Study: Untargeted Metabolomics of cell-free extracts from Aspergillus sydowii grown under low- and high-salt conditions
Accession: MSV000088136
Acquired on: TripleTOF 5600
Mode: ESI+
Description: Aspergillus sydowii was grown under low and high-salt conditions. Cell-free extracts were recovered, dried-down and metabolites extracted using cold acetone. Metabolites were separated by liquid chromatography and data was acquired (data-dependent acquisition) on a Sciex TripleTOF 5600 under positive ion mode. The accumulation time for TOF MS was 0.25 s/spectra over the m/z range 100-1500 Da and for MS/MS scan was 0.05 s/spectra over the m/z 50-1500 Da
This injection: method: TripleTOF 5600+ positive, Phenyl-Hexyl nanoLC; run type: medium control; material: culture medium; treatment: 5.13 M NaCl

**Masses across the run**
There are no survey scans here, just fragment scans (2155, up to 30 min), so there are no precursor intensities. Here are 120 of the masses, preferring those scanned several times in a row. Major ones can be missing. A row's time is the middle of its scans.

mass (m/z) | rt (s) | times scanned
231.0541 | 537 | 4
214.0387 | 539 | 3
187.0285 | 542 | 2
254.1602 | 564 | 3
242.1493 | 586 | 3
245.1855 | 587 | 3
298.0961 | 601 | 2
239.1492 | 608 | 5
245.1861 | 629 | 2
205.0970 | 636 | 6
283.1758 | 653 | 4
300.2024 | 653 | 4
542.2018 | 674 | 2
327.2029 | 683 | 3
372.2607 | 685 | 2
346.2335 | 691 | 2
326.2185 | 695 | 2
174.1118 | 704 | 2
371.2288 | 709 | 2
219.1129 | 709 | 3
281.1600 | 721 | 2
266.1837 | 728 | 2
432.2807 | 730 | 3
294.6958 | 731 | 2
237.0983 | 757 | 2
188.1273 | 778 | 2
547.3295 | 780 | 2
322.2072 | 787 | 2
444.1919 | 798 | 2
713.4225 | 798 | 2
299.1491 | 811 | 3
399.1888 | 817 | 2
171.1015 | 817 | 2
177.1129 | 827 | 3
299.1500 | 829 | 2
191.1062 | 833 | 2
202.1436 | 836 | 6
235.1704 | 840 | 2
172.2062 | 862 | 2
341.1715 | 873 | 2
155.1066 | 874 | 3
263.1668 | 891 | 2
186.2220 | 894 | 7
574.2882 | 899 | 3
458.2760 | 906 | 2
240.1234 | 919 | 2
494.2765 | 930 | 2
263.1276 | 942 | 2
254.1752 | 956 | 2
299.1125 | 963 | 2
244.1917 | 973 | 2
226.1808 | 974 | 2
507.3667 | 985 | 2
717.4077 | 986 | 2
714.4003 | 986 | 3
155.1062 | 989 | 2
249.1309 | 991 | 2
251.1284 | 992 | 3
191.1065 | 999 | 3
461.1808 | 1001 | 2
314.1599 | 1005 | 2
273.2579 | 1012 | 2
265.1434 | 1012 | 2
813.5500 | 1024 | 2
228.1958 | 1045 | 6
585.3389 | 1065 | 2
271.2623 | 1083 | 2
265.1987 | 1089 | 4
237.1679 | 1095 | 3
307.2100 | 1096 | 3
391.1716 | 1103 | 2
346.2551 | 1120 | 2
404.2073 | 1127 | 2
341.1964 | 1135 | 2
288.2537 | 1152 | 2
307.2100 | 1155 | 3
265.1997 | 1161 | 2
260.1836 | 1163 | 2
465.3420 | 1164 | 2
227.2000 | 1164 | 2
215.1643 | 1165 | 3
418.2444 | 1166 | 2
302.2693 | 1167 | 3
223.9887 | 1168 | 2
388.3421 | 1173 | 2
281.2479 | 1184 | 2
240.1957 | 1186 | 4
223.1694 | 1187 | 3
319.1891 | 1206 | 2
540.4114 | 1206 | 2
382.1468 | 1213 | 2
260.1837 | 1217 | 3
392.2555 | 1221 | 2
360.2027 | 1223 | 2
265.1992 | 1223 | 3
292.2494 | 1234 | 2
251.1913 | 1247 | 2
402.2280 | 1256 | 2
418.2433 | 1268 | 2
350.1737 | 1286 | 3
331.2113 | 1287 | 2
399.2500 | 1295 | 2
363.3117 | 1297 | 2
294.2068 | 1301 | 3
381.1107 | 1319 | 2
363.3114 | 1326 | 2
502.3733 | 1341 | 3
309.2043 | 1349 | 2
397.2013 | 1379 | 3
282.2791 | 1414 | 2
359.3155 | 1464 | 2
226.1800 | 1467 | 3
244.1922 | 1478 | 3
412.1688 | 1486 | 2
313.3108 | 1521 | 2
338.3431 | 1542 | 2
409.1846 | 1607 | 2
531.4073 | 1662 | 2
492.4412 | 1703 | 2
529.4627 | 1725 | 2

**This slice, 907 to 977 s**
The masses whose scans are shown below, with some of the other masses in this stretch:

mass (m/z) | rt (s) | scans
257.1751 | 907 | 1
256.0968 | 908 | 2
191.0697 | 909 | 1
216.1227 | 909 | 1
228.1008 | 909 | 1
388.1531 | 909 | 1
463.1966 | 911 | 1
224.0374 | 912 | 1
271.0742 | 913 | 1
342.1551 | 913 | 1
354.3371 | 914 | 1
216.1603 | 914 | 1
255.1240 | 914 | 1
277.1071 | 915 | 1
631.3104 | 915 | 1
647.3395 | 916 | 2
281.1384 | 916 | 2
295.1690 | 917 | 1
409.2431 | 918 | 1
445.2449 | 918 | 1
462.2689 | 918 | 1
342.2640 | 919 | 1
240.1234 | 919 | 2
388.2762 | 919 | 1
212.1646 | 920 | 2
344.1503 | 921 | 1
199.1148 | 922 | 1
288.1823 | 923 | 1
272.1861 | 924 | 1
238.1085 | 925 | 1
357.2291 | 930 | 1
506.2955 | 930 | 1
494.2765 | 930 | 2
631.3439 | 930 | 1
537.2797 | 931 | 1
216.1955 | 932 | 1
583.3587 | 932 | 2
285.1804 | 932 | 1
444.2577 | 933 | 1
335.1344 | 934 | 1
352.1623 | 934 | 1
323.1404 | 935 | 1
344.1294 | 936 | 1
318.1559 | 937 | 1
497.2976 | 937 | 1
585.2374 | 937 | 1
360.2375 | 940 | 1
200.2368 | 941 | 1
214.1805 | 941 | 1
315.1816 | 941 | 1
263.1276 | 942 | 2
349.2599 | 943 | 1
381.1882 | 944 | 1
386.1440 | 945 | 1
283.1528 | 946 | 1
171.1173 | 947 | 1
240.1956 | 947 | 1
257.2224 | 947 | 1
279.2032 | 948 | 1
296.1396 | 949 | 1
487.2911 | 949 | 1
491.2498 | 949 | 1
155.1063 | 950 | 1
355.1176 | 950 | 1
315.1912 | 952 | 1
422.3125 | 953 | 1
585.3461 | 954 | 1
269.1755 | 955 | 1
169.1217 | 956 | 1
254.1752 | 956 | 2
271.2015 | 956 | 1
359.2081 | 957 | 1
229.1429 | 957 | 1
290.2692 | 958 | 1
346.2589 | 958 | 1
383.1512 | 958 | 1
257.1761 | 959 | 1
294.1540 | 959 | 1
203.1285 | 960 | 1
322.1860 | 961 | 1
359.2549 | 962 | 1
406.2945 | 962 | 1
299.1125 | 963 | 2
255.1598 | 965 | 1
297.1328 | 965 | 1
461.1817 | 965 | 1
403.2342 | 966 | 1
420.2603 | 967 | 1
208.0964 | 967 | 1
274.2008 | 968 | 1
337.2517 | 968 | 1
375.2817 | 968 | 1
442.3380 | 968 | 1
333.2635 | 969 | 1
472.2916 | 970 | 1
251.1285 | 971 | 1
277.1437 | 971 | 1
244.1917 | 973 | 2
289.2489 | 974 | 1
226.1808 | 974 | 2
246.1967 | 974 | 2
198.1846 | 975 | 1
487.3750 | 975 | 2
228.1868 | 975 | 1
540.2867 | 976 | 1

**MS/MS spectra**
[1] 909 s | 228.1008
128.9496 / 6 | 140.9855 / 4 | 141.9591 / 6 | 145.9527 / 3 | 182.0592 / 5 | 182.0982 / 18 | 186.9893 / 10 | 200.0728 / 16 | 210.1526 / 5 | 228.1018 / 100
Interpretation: Ion formula probably C14H14NO2+. This scan alone may not settle the call.

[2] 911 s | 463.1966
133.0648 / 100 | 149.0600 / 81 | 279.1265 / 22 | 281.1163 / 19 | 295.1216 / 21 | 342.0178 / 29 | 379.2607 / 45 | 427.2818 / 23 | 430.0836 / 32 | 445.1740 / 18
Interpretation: Ion formula probably C24H31O9+.

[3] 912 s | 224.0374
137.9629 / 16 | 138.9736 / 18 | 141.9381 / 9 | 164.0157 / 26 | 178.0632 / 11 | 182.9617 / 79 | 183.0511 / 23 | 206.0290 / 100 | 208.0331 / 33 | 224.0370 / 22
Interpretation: Ion formula probably C10H10NO3S+. This spectrum alone may not be enough to confirm it.

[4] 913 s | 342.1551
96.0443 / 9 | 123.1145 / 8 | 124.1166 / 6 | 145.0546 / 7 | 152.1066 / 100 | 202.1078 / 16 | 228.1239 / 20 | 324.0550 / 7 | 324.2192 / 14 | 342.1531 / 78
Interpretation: Candidate ion formulas, none certain: C16H24NO7+ 0.22.

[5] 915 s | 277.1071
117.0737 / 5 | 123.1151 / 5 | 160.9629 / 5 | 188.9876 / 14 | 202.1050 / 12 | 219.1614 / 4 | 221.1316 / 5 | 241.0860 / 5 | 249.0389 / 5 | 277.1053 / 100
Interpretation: Ion formula probably C13H18NaO5+. This ion alone may not settle the call.

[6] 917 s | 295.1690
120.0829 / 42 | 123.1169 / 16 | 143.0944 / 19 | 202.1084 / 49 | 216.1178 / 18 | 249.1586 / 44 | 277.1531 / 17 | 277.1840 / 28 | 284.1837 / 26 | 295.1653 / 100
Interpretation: Low-mass fragments fit 123.1169 C9H15+.

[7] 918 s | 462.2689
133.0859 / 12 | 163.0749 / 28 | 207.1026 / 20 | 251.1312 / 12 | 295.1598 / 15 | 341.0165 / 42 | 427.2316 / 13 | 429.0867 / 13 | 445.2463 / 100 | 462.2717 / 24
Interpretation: Losses from the precursor: NH3 to 445.2463, H2O + NH3 to 427.2316.

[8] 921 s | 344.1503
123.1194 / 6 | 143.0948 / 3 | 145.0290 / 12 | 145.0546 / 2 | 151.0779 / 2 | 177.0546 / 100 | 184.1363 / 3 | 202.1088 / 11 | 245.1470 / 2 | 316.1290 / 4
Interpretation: [M+H]+ of C19H21NO5; a weak lead is n-feruloyl-3-methoxytyramine, COc1cc(C=CC(=O)NCCc2ccc(O)c(OC)c2)ccc1O or something close to it.
Peak formulas, by exact mass:
145.0290 = C9H5O2+
177.0546 = C10H9O3+
202.1088 = C9H16NO4+
Chance of each structure for C19H21NO5 [M+H]+:
n-feruloyl-3-methoxytyramine, COc1cc(C=CC(=O)NCCc2ccc(O)c(OC)c2)ccc1O 0.33
Feruloyl O-methyldopamine, COc1ccc(CCNC(=O)C=Cc2ccc(O)c(OC)c2)cc1O 0.07
COc1ccc(C=CC(=O)NCCc2ccc(O)c(OC)c2)cc1O 0.04
COc1cc(C=CC(=O)N(C)CCc2ccc(O)c(O)c2)ccc1O 0.04
none of these 0.52

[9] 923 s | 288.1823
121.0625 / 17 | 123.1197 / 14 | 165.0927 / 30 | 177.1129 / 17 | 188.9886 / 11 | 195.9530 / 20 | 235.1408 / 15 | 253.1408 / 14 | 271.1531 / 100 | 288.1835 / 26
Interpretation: Candidate ion formulas, none certain: C14H26NO5+ 0.45.

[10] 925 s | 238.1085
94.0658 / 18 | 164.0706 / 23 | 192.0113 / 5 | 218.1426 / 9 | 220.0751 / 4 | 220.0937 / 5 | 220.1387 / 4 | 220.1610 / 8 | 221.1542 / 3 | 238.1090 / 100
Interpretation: Ion formula probably C12H16NO4+.
Peak formulas, by exact mass:
94.0658 = C6H8N+
164.0706 = C9H10NO2+ (C3H6O2 lost)
220.0751 = C12H12O4+•
238.1090 = precursor

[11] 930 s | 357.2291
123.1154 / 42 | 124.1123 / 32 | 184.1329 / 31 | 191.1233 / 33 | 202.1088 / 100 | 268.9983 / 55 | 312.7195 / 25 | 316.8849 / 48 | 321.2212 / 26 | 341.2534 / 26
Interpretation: Low-mass fragments fit 124.1123 C8H14N+.

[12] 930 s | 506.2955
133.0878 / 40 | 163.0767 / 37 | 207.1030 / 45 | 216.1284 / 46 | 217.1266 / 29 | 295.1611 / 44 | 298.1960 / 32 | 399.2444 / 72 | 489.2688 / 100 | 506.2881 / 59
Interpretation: Losses from the precursor: NH3 to 489.2688.

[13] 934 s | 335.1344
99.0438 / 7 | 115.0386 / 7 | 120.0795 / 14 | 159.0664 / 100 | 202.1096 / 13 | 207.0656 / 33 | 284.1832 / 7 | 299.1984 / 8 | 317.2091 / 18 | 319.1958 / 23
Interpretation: Not annotated.

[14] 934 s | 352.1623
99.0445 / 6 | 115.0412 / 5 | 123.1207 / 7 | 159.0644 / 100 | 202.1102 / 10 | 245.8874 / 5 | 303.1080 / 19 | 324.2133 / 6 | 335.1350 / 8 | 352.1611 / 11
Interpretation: No confident match or formula.

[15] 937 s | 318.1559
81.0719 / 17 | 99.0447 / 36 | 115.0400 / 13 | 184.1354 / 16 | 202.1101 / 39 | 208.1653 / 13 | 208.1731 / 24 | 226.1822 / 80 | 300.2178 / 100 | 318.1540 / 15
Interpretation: Low-mass fragments fit 115.0400 C5H7O3+.

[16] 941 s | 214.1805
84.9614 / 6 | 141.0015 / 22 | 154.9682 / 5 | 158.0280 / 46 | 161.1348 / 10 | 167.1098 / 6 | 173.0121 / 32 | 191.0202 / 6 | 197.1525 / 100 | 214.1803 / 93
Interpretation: Ion formula probably C12H24NO2+. This spectrum alone may not be enough to confirm it.

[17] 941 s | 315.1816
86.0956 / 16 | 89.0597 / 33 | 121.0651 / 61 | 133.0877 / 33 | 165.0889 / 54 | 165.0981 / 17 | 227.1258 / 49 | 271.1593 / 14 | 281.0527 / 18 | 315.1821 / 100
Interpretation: Low-mass fragments fit 89.0597 C4H9O2+, 86.0956 C5H12N+.

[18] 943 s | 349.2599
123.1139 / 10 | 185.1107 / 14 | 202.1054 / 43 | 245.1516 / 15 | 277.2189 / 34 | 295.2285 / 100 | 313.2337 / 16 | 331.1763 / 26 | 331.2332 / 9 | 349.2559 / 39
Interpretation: Ion formula probably C18H37O6+. This ion alone may not settle the call.
Peak formulas, by exact mass:
277.2189 = C18H29O2+
295.2285 = C18H31O3+ (3 H2O lost)
349.2559 = precursor

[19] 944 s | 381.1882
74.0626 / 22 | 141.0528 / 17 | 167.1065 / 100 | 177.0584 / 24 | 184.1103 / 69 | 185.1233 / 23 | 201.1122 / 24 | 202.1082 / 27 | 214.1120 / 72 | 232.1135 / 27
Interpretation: Ion formula probably C18H30NaO7+. This spectrum alone may not be enough to confirm it.

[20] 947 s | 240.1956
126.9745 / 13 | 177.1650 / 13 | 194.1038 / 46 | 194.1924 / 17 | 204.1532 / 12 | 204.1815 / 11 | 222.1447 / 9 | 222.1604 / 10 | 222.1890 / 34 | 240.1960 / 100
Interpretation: Ion formula probably C14H26NO2+.

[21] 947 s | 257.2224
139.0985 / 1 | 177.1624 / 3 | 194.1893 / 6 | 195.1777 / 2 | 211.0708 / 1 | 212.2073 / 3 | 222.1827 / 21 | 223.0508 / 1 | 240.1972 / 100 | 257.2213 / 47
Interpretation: Ion formula probably C14H29N2O2+. This ion alone may not settle the call.
Peak formulas, by exact mass:
240.1972 = C14H26NO2+ (NH3 lost)
257.2213 = precursor

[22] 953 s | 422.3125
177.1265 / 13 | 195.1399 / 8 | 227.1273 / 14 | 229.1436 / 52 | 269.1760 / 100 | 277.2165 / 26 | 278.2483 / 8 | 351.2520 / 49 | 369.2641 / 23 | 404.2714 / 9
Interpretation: No annotation.

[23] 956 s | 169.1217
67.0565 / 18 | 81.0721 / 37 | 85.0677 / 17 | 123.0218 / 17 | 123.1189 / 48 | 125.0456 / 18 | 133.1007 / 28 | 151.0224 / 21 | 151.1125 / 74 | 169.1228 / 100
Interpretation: Likely formula C10H16O2 ([M+H]+, ion C10H17O2+).

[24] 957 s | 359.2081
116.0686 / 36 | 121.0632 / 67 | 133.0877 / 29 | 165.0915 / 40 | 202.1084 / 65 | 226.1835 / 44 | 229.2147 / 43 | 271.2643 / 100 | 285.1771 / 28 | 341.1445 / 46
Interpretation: No annotation.

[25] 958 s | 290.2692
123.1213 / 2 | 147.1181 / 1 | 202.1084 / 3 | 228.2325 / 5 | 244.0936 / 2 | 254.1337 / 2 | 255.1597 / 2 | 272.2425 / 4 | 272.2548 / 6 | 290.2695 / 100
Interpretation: Not annotated.

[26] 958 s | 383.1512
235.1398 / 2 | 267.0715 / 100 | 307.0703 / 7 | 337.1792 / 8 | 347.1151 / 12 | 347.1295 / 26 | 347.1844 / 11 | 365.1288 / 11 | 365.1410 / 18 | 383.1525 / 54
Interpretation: Losses from the precursor: H2O to 365.1410, 2 H2O to 347.1295.

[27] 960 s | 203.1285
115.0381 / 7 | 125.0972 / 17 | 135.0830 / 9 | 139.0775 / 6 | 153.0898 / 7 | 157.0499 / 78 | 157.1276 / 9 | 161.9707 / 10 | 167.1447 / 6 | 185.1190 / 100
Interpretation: Losses from the precursor: H2O to 185.1190. Low-mass fragments fit 125.0972 C8H13O+.

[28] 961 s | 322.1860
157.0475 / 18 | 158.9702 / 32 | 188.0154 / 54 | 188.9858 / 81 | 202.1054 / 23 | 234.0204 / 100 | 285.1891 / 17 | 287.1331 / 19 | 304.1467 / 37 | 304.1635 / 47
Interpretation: No confident match or formula.

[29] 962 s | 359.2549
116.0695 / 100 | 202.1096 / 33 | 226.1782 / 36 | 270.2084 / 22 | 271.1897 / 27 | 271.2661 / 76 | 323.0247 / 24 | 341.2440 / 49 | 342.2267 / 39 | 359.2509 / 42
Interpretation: Ion formula probably C18H35N2O5+.

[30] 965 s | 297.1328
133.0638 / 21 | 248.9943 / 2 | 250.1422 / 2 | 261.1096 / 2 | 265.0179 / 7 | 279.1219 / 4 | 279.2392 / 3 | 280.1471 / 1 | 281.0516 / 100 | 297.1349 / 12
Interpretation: Likely siloxane background ion.

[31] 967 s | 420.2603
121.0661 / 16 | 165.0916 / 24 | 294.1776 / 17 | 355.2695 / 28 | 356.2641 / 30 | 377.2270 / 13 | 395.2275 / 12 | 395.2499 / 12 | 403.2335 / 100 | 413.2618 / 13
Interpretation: Losses from the precursor: NH3 to 403.2335. Low-mass fragments fit 121.0661 C8H9O+.

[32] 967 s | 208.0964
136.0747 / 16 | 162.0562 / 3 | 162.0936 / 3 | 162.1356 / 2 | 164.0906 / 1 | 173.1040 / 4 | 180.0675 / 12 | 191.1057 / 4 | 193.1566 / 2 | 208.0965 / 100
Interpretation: Likely formula C11H13NO3 ([M+H]+, ion C11H14NO3+).

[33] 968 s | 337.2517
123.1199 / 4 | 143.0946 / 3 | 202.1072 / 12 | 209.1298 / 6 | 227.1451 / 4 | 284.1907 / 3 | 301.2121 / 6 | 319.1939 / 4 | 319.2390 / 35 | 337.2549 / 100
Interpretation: Ion formula probably C24H33O+. This spectrum alone may not be enough to confirm it.

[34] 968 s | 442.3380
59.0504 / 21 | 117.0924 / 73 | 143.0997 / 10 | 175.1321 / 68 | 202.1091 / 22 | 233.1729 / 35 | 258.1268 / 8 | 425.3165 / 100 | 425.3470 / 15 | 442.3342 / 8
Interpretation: The ion is C21H48NO8+. This scan alone may not settle the call.

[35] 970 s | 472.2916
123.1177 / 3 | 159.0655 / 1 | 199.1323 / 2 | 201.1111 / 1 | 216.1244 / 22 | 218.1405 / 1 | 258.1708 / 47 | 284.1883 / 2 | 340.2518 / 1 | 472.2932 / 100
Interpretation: Candidate ion formulas, none certain: C24H42NO8+ 0.55. Assuming C24H42NO8+: assigned product ions: 258.1708 C13H24NO4+, 216.1244 C10H18NO4+, 123.1177 C9H15+.

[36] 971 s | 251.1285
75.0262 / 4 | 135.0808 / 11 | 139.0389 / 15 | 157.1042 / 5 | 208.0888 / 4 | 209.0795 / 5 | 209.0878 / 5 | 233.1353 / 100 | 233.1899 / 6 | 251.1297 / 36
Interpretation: The ion is C14H19O4+. This ion alone may not settle the call. Much of the strong signal is not assigned to this ion.

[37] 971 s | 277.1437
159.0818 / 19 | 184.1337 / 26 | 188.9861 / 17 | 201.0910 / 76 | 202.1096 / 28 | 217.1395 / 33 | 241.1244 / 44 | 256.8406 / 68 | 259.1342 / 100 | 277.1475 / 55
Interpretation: Losses from the precursor: H2O to 259.1342, 2 H2O to 241.1244.

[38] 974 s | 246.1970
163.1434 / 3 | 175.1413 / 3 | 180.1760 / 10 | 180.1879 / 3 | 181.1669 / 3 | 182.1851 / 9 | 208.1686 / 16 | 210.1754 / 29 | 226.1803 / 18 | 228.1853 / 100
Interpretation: Ion formula probably C13H26NO3+. What was isolated is the M+2 isotope of that ion.

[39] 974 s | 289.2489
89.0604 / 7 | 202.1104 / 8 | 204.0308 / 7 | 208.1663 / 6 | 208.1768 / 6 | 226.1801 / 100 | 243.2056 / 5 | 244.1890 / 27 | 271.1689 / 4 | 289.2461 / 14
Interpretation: Low-mass fragments fit 89.0604 C4H9O2+. Candidate ion formulas, none certain: C15H33N2O3+ 0.12.

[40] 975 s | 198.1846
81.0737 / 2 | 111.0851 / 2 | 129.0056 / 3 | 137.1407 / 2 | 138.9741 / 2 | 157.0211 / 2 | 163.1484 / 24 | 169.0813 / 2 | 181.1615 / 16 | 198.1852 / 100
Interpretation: The ion is C12H24NO+. May be an in-source fragment.

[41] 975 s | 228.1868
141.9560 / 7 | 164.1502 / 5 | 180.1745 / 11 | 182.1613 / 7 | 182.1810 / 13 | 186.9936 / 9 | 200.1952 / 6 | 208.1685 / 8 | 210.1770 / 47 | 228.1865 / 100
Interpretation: Ion formula probably C13H24NO2+. What was isolated is the M+2 isotope of that ion.

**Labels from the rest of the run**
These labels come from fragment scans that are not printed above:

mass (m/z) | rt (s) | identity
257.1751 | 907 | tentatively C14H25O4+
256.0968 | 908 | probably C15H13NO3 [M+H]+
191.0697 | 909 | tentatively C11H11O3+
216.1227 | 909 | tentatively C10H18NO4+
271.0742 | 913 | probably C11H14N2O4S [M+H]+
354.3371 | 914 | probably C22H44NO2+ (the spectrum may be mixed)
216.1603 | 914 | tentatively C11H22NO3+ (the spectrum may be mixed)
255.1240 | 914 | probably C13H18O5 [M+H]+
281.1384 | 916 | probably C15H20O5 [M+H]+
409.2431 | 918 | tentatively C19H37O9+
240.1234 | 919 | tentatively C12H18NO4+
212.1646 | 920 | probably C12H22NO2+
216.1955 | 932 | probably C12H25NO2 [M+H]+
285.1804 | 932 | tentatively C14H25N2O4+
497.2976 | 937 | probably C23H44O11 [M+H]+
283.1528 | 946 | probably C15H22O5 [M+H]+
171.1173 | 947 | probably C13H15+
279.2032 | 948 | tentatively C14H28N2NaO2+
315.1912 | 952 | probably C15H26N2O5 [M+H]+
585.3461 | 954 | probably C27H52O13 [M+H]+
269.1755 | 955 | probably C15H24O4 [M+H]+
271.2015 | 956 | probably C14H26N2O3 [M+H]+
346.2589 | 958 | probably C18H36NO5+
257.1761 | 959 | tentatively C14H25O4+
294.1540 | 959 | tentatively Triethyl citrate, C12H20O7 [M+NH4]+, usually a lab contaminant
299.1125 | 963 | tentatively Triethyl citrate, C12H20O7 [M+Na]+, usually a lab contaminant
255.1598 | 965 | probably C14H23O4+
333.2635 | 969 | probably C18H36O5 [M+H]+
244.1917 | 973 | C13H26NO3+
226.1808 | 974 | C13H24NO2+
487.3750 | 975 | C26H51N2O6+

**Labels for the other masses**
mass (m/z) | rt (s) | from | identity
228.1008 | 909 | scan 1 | tentatively C14H14NO2+
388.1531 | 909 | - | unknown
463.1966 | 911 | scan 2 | tentatively C24H31O9+
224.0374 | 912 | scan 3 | tentatively C10H10NO3S+
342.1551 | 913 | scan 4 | unknown
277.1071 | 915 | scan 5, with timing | probably [M+Na]+ of the molecule that gives 255.1240 (C13H18O5)
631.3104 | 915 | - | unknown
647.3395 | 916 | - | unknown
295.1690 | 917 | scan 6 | unknown
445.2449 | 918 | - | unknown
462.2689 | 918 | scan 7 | unknown
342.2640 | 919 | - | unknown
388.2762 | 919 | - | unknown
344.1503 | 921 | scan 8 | tentatively n-feruloyl-3-methoxytyramine or an isomer, C19H21NO5 [M+H]+
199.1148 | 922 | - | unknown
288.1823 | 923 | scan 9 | unknown
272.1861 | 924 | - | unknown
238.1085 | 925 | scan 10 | tentatively C12H16NO4+
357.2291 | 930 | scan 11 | unknown
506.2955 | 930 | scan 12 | unknown
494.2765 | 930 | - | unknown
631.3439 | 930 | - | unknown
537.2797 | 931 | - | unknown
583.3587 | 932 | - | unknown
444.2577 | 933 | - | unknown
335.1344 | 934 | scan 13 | unknown
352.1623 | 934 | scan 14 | unknown
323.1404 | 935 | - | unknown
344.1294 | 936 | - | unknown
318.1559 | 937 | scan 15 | unknown
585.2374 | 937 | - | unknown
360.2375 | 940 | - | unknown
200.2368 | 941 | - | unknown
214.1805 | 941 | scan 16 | tentatively C12H24NO2+
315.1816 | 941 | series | likely a PEG-type polymer or detergent, one of a series with steps of C2H4O
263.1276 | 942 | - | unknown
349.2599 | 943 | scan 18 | tentatively C18H37O6+
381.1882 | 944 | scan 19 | tentatively C18H30NaO7+
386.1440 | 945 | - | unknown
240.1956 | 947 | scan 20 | tentatively C14H26NO2+
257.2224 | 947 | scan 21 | tentatively C14H29N2O2+
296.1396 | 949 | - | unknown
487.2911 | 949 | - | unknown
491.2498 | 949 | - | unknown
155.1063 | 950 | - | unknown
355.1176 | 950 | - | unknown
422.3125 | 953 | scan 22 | unknown
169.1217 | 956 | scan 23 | probably C10H16O2 [M+H]+
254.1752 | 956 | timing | probably [M+H-NH3]+ of the molecule that gives 271.2015 (C14H26N2O3)
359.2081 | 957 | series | likely a PEG-type polymer or detergent, one of a series with steps of C2H4O
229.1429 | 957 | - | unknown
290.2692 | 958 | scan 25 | unknown
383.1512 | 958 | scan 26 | unknown
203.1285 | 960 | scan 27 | unknown
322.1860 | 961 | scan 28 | unknown
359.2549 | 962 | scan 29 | tentatively C18H35N2O5+
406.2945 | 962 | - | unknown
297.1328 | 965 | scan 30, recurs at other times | probably a siloxane background ion (perhaps background, or a peak's tail)
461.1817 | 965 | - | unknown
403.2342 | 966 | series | likely a PEG-type polymer or detergent, one of a series with steps of C2H4O
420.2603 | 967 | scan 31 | unknown
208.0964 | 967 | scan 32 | probably C11H13NO3 [M+H]+
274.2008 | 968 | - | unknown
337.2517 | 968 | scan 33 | tentatively C24H33O+
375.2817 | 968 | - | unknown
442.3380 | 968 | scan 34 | probably C21H48NO8+
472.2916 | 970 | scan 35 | unknown
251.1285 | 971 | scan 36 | probably C14H19O4+ (the spectrum may be mixed)
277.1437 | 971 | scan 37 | unknown
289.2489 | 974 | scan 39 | unknown
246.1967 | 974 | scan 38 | perhaps an isotope peak of C13H26NO3+
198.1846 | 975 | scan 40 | probably C12H24NO+
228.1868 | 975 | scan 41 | perhaps an isotope peak of C13H24NO2+
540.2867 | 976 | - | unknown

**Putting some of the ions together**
- At 914 s, 2 masses probably come from one molecule, C13H18O5: 255.1240 [M+H]+ and 277.1071 [M+Na]+.
- At 956 s, 2 masses probably come from one molecule, C14H26N2O3: 271.2015 [M+H]+ and 254.1752 [M+H-NH3]+.